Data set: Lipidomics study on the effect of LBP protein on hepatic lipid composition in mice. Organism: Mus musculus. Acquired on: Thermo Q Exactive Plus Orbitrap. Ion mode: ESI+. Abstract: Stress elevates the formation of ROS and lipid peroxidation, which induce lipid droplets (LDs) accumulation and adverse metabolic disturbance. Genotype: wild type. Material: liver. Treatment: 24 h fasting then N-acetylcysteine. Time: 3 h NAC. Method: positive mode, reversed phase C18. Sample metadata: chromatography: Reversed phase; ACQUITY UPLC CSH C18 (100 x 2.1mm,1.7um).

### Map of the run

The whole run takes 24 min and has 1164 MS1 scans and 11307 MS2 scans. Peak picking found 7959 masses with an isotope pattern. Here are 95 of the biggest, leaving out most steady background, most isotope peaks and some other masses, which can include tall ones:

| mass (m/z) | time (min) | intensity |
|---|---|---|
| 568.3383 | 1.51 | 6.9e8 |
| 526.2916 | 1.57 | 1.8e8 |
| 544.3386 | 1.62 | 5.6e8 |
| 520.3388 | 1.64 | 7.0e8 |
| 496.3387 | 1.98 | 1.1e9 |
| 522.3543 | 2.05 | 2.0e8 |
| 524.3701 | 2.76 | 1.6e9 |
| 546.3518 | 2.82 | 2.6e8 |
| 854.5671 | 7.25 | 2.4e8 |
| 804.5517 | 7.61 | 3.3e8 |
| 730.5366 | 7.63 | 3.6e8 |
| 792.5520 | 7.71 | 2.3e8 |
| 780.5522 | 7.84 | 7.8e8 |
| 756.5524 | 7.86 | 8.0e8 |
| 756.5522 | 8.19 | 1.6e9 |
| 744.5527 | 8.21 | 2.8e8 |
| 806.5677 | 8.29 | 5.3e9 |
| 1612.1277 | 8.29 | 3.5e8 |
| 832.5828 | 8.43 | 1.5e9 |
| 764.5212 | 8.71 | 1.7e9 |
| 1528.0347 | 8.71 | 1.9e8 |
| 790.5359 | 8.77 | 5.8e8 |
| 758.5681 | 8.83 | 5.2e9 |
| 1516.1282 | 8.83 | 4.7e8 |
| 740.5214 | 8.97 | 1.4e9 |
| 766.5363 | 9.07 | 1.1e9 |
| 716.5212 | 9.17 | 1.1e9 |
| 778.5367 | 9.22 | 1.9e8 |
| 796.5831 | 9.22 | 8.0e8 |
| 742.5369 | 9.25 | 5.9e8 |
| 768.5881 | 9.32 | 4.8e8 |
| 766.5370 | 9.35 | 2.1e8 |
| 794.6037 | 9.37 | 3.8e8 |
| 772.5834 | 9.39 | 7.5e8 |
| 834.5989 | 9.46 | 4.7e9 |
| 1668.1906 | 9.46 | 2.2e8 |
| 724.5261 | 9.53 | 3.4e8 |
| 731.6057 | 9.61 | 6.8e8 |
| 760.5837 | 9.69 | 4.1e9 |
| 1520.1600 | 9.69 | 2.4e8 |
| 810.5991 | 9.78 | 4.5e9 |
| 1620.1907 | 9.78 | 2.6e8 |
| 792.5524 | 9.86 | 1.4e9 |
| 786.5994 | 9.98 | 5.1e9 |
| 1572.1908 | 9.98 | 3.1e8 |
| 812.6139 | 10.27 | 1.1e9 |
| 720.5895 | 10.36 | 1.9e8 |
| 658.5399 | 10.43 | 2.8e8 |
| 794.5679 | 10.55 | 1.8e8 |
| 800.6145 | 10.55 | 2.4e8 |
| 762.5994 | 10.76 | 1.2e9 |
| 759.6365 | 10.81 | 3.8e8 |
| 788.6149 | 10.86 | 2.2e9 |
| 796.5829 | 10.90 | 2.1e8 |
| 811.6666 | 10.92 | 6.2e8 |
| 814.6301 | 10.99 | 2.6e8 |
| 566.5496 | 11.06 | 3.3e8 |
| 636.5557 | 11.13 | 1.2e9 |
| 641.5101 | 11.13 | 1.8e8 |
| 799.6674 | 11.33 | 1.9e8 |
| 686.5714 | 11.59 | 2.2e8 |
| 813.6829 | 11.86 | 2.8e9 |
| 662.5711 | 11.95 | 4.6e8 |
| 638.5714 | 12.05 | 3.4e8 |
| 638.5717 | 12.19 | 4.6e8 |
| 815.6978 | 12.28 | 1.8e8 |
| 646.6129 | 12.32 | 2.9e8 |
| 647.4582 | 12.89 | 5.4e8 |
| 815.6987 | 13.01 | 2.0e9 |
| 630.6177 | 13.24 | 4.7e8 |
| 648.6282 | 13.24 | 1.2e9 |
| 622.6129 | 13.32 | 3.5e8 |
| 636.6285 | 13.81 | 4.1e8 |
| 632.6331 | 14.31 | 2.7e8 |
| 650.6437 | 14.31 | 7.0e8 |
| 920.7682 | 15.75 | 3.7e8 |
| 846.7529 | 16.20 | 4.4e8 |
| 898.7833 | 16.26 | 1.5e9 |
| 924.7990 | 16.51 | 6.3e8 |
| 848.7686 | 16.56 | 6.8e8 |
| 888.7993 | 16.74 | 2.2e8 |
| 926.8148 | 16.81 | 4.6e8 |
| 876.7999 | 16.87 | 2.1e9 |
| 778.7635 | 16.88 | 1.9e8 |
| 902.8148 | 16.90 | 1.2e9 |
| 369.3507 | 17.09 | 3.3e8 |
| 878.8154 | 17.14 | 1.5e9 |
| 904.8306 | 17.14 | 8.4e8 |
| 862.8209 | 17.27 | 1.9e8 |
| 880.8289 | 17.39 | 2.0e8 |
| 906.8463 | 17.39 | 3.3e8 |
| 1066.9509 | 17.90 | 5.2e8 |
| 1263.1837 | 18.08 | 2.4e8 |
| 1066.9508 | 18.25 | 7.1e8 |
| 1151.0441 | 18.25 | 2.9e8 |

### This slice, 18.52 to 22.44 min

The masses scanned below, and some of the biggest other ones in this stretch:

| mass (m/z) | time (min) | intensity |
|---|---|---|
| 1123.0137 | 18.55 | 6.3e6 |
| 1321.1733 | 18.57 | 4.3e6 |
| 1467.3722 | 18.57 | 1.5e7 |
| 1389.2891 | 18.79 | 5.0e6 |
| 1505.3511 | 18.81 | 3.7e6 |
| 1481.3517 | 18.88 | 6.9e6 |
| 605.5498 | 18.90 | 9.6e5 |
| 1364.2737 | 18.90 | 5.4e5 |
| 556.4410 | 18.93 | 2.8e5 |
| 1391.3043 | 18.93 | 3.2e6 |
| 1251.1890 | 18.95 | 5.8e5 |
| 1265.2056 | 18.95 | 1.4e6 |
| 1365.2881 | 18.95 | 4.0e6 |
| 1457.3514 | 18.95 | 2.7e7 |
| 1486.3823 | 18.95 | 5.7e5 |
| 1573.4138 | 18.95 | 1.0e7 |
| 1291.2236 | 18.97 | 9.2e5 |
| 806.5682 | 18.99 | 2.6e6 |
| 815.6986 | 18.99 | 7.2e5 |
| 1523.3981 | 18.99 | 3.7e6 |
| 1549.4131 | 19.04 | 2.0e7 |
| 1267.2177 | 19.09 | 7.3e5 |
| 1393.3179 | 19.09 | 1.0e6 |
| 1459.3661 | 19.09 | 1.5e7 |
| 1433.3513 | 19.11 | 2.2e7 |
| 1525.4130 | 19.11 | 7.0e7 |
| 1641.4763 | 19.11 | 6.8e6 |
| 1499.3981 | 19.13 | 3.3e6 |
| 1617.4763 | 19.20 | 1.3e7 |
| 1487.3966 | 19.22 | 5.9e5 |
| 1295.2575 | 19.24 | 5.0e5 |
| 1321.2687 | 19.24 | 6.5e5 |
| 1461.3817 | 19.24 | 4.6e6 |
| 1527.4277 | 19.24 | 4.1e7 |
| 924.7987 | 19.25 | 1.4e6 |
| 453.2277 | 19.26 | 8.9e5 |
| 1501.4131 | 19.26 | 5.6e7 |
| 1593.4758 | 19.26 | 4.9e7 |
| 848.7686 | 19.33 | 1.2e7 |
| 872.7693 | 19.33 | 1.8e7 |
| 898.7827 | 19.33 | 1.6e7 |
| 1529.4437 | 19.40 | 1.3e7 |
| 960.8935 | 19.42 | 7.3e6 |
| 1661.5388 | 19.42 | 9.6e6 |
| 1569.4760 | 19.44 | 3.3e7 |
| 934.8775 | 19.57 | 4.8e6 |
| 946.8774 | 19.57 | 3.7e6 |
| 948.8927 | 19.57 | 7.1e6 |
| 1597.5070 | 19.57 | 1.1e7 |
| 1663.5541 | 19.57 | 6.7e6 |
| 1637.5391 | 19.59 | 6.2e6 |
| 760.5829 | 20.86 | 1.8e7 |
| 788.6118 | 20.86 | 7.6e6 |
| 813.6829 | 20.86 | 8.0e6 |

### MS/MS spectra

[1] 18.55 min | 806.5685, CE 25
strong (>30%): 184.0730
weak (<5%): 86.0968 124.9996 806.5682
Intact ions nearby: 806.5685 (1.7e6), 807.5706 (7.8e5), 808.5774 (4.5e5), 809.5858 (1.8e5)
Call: Fragment formulas: 184.0730 C5H15NO4P+, 86.0968 C5H12N+. [M+H]+ of PC 38:6, C46H80NO8P. Confidence 0.96.

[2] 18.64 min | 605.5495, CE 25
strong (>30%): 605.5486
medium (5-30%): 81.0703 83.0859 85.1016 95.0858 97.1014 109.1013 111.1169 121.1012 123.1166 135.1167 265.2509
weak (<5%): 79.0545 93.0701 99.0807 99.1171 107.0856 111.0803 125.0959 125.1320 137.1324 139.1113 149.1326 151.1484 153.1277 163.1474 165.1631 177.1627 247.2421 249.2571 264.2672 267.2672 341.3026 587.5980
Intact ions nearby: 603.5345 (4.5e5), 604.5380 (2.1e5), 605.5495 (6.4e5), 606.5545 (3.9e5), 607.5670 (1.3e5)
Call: Composition C39H73O4+; not identified further. Confidence 1.00. Likely class: Glycerolipids.

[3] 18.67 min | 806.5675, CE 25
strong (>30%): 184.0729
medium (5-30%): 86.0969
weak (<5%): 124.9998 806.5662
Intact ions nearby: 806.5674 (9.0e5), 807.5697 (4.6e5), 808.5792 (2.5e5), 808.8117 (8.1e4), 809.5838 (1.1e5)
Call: Fragment formulas: 184.0729 C5H15NO4P+, 86.0969 C5H12N+. [M+H]+ of PC 38:6, C46H80NO8P. Confidence 0.97.

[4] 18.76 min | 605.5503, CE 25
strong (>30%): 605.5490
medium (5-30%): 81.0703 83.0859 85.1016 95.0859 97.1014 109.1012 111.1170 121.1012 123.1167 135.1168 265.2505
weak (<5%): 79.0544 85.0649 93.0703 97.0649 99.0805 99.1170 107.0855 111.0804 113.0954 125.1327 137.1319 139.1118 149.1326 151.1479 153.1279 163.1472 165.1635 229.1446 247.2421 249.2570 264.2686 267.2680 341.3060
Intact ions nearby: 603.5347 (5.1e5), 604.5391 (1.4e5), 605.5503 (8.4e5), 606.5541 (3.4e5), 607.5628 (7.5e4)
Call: Composition C39H73O4+; not identified further. Confidence 1.00. Likely class: Glycerolipids.

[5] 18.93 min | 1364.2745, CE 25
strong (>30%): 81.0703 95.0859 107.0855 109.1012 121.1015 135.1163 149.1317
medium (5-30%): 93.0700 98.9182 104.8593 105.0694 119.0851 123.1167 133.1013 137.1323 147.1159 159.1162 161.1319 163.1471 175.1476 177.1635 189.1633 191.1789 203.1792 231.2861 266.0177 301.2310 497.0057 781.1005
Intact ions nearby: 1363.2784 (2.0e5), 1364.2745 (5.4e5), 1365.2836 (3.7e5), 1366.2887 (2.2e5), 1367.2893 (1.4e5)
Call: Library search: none. Formula: undetermined. By mass alone: 121.1015 C9H13+, 109.1012 C8H13+, 107.0855 C8H11+, 95.0859 C7H11+, 81.0703 C6H9+.

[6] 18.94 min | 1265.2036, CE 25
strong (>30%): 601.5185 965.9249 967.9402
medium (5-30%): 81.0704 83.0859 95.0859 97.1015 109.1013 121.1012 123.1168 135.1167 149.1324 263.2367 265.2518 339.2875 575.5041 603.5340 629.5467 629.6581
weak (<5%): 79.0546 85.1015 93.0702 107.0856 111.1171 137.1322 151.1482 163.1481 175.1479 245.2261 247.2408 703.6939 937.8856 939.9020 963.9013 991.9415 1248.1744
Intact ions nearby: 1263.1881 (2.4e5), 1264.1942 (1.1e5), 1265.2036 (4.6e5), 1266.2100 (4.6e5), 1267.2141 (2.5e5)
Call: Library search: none. Formula: undetermined. By mass alone: 109.1013 C8H13+, 97.1015 C7H13+, 95.0859 C7H11+, 83.0859 C6H11+, 81.0704 C6H9+.

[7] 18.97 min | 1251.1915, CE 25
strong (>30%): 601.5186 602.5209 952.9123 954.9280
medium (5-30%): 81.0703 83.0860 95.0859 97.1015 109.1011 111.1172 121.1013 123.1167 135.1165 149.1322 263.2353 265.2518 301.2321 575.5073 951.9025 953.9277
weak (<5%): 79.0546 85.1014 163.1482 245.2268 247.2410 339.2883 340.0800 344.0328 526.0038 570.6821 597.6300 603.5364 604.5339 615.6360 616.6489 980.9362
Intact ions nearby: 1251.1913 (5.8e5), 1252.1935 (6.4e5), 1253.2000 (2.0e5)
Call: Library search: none. Formula: undetermined. By mass alone: 109.1011 C8H13+, 97.1015 C7H13+, 95.0859 C7H11+, 83.0860 C6H11+, 81.0703 C6H9+.

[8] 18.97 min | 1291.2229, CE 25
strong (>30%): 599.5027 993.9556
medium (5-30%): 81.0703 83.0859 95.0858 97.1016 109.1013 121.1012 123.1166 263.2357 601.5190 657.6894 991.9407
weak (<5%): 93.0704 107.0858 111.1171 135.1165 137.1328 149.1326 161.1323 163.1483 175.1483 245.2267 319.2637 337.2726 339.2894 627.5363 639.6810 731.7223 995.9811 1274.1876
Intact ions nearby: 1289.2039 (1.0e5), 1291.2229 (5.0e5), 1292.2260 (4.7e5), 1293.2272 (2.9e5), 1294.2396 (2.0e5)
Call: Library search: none. Formula: undetermined. By mass alone: 109.1013 C8H13+, 97.1016 C7H13+, 95.0858 C7H11+, 83.0859 C6H11+, 81.0703 C6H9+.

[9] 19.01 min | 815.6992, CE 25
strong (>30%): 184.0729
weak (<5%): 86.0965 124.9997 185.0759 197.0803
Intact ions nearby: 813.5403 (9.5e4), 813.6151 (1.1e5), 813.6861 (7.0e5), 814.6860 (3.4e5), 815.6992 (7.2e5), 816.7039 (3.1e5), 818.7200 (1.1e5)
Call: [M+H]+ of SM 42:1;O2, C47H95N2O6P (rule-based lipid annotation).

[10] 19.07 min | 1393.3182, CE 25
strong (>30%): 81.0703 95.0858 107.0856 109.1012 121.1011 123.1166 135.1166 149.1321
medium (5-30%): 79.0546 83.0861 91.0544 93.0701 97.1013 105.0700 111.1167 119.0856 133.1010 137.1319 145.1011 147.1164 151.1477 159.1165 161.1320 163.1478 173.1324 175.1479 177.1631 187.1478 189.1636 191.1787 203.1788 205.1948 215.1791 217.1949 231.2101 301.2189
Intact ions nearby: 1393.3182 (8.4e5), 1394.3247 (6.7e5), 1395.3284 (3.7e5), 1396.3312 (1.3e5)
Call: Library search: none. Formula: undetermined. By mass alone: 149.1321 C11H17+, 121.1011 C9H13+, 109.1012 C8H13+, 95.0858 C7H11+, 81.0703 C6H9+.

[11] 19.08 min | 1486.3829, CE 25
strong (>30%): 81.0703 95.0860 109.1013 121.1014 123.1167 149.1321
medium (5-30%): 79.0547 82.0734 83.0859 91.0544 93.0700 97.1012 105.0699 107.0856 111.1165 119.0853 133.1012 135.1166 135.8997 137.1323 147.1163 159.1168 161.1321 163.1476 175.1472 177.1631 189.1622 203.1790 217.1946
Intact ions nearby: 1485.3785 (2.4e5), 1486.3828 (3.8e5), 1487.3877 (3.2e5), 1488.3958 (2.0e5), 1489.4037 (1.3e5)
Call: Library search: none. Formula: undetermined. By mass alone: 149.1321 C11H17+, 121.1014 C9H13+, 109.1013 C8H13+, 95.0860 C7H11+, 81.0703 C6H9+.

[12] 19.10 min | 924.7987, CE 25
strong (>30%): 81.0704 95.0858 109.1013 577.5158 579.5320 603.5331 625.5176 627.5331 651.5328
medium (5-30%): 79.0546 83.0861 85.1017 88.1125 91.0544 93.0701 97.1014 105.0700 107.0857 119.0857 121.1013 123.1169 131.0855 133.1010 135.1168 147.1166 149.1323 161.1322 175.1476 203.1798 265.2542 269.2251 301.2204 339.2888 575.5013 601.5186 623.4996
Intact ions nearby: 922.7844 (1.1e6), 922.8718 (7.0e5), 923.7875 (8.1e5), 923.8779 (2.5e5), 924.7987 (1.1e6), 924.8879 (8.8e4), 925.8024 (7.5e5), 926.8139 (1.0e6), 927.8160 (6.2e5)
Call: Composition C59H106NO6+; not identified further. Confidence 0.98. Likely class: Glycerolipids.

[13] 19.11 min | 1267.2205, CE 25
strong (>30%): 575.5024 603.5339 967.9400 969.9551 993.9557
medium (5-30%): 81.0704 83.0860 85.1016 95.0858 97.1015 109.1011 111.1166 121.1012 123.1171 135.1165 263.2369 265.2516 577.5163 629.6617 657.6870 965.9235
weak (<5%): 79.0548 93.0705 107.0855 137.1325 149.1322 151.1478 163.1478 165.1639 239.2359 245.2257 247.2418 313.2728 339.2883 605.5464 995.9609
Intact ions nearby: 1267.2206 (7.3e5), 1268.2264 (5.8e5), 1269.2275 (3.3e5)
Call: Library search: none. Formula: undetermined. By mass alone: 109.1011 C8H13+, 97.1015 C7H13+, 95.0858 C7H11+, 83.0860 C6H11+, 81.0704 C6H9+.

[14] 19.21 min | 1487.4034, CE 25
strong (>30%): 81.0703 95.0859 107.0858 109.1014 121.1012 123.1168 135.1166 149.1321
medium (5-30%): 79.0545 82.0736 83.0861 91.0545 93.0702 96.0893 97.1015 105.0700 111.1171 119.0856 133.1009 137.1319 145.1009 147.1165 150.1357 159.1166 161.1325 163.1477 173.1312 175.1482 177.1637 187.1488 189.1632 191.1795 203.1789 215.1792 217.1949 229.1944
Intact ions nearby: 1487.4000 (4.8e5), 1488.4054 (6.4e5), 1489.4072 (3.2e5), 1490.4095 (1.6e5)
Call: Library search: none. Formula: undetermined. By mass alone: 149.1321 C11H17+, 121.1012 C9H13+, 109.1014 C8H13+, 95.0859 C7H11+, 81.0703 C6H9+.

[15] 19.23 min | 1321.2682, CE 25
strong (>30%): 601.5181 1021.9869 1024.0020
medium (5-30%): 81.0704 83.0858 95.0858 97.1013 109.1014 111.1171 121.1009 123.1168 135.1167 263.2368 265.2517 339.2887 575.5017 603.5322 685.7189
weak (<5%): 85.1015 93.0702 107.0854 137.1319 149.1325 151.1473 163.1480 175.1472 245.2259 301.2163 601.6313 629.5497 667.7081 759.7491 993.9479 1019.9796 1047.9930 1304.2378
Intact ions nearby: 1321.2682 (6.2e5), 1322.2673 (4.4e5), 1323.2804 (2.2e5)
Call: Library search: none. Formula: undetermined. By mass alone: 109.1014 C8H13+, 97.1013 C7H13+, 95.0858 C7H11+, 83.0858 C6H11+, 81.0704 C6H9+.

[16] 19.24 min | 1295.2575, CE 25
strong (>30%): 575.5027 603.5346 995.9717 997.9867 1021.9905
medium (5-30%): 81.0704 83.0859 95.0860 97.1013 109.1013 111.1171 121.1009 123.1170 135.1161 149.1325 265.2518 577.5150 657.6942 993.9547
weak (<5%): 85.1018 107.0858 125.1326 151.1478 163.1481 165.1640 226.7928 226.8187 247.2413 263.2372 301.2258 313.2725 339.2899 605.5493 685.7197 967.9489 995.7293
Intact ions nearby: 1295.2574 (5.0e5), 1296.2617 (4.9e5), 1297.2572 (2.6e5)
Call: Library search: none. Formula: undetermined. By mass alone: 109.1013 C8H13+, 97.1013 C7H13+, 95.0860 C7H11+, 83.0859 C6H11+, 81.0704 C6H9+.

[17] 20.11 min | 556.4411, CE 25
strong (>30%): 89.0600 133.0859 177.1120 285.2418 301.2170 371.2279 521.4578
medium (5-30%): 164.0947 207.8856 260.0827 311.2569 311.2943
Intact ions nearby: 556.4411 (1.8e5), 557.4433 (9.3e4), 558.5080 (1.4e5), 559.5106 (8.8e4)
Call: Assigned ions: 371.2279 C16H35O9+, 301.2170 C20H29O2+, 285.2418 C17H33O3+, 177.1120 C8H17O4+, 133.0859 C6H13O3+, 89.0600 C4H9O2+. [M+NH4]+ of C28H58O9; a weak lead is Octaethylene glycol monododecyl ether, CCCCCCCCCCCCOCCOCCOCCOCCOCCOCCOCCOCCO or something close to it. Confidence 0.52. Likely class: Organooxygen compounds.
Chance of each structure for C28H58O9 [M+NH4]+:
Octaethylene glycol monododecyl ether, CCCCCCCCCCCCOCCOCCOCCOCCOCCOCCOCCOCCO, p=41%
not listed, p=59%

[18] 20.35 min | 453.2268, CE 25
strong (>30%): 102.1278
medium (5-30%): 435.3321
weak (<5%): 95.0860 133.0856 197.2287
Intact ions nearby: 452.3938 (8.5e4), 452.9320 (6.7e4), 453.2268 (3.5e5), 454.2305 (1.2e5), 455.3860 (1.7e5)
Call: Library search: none. Formula: undetermined. By mass alone: 102.1278 C6H16N+.

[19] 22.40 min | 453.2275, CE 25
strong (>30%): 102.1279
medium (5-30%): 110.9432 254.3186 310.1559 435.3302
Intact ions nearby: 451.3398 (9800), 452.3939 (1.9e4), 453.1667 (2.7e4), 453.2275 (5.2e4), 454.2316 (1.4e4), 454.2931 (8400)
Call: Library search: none. Tentative formulas, best first: C28H29N4O2+ 0.16. By mass alone: 102.1279 C6H16N+.

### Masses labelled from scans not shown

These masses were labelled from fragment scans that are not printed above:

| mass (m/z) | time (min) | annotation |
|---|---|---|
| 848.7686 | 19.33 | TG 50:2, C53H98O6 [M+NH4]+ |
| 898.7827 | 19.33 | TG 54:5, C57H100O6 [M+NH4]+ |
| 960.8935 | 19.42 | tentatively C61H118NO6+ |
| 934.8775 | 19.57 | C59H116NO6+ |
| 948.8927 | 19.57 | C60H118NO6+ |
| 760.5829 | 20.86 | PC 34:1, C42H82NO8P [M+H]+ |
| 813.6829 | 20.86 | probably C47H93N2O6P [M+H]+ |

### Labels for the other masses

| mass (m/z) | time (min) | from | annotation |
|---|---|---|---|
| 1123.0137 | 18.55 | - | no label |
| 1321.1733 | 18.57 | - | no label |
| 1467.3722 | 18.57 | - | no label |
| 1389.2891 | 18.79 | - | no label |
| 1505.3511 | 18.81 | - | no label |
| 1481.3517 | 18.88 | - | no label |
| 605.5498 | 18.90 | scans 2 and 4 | C39H73O4+ |
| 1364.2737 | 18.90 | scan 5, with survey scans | probably an isotope peak of 1363.2761 |
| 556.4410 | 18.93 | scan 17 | tentatively Octaethylene glycol monododecyl ether or an isomer, C28H58O9 [M+NH4]+, usually a lab contaminant |
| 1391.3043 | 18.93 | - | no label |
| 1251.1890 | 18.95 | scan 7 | no label |
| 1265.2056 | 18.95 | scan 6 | no label |
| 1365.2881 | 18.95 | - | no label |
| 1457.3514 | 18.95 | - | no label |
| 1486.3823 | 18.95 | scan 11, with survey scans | probably an isotope peak of 1485.3702 |
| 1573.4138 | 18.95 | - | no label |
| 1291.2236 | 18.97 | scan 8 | no label |
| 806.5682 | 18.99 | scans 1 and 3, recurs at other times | PC 38:6, C46H80NO8P [M+H]+ (perhaps background, or a peak's tail) |
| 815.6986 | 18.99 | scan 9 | SM 42:1;O2, C47H95N2O6P [M+H]+ |
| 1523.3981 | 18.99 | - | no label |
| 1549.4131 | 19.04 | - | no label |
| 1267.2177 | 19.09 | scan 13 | no label |
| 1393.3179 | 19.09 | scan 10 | no label |
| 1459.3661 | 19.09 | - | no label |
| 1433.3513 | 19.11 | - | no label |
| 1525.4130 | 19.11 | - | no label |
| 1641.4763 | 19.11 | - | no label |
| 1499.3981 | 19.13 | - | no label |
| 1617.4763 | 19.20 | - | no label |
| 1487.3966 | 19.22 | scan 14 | no label |
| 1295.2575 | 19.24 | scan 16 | no label |
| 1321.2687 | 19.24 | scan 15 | no label |
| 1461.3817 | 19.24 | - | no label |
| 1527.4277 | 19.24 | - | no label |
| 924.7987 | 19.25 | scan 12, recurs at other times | C59H106NO6+ (perhaps background, or a peak's tail) |
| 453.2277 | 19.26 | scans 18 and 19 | no label |
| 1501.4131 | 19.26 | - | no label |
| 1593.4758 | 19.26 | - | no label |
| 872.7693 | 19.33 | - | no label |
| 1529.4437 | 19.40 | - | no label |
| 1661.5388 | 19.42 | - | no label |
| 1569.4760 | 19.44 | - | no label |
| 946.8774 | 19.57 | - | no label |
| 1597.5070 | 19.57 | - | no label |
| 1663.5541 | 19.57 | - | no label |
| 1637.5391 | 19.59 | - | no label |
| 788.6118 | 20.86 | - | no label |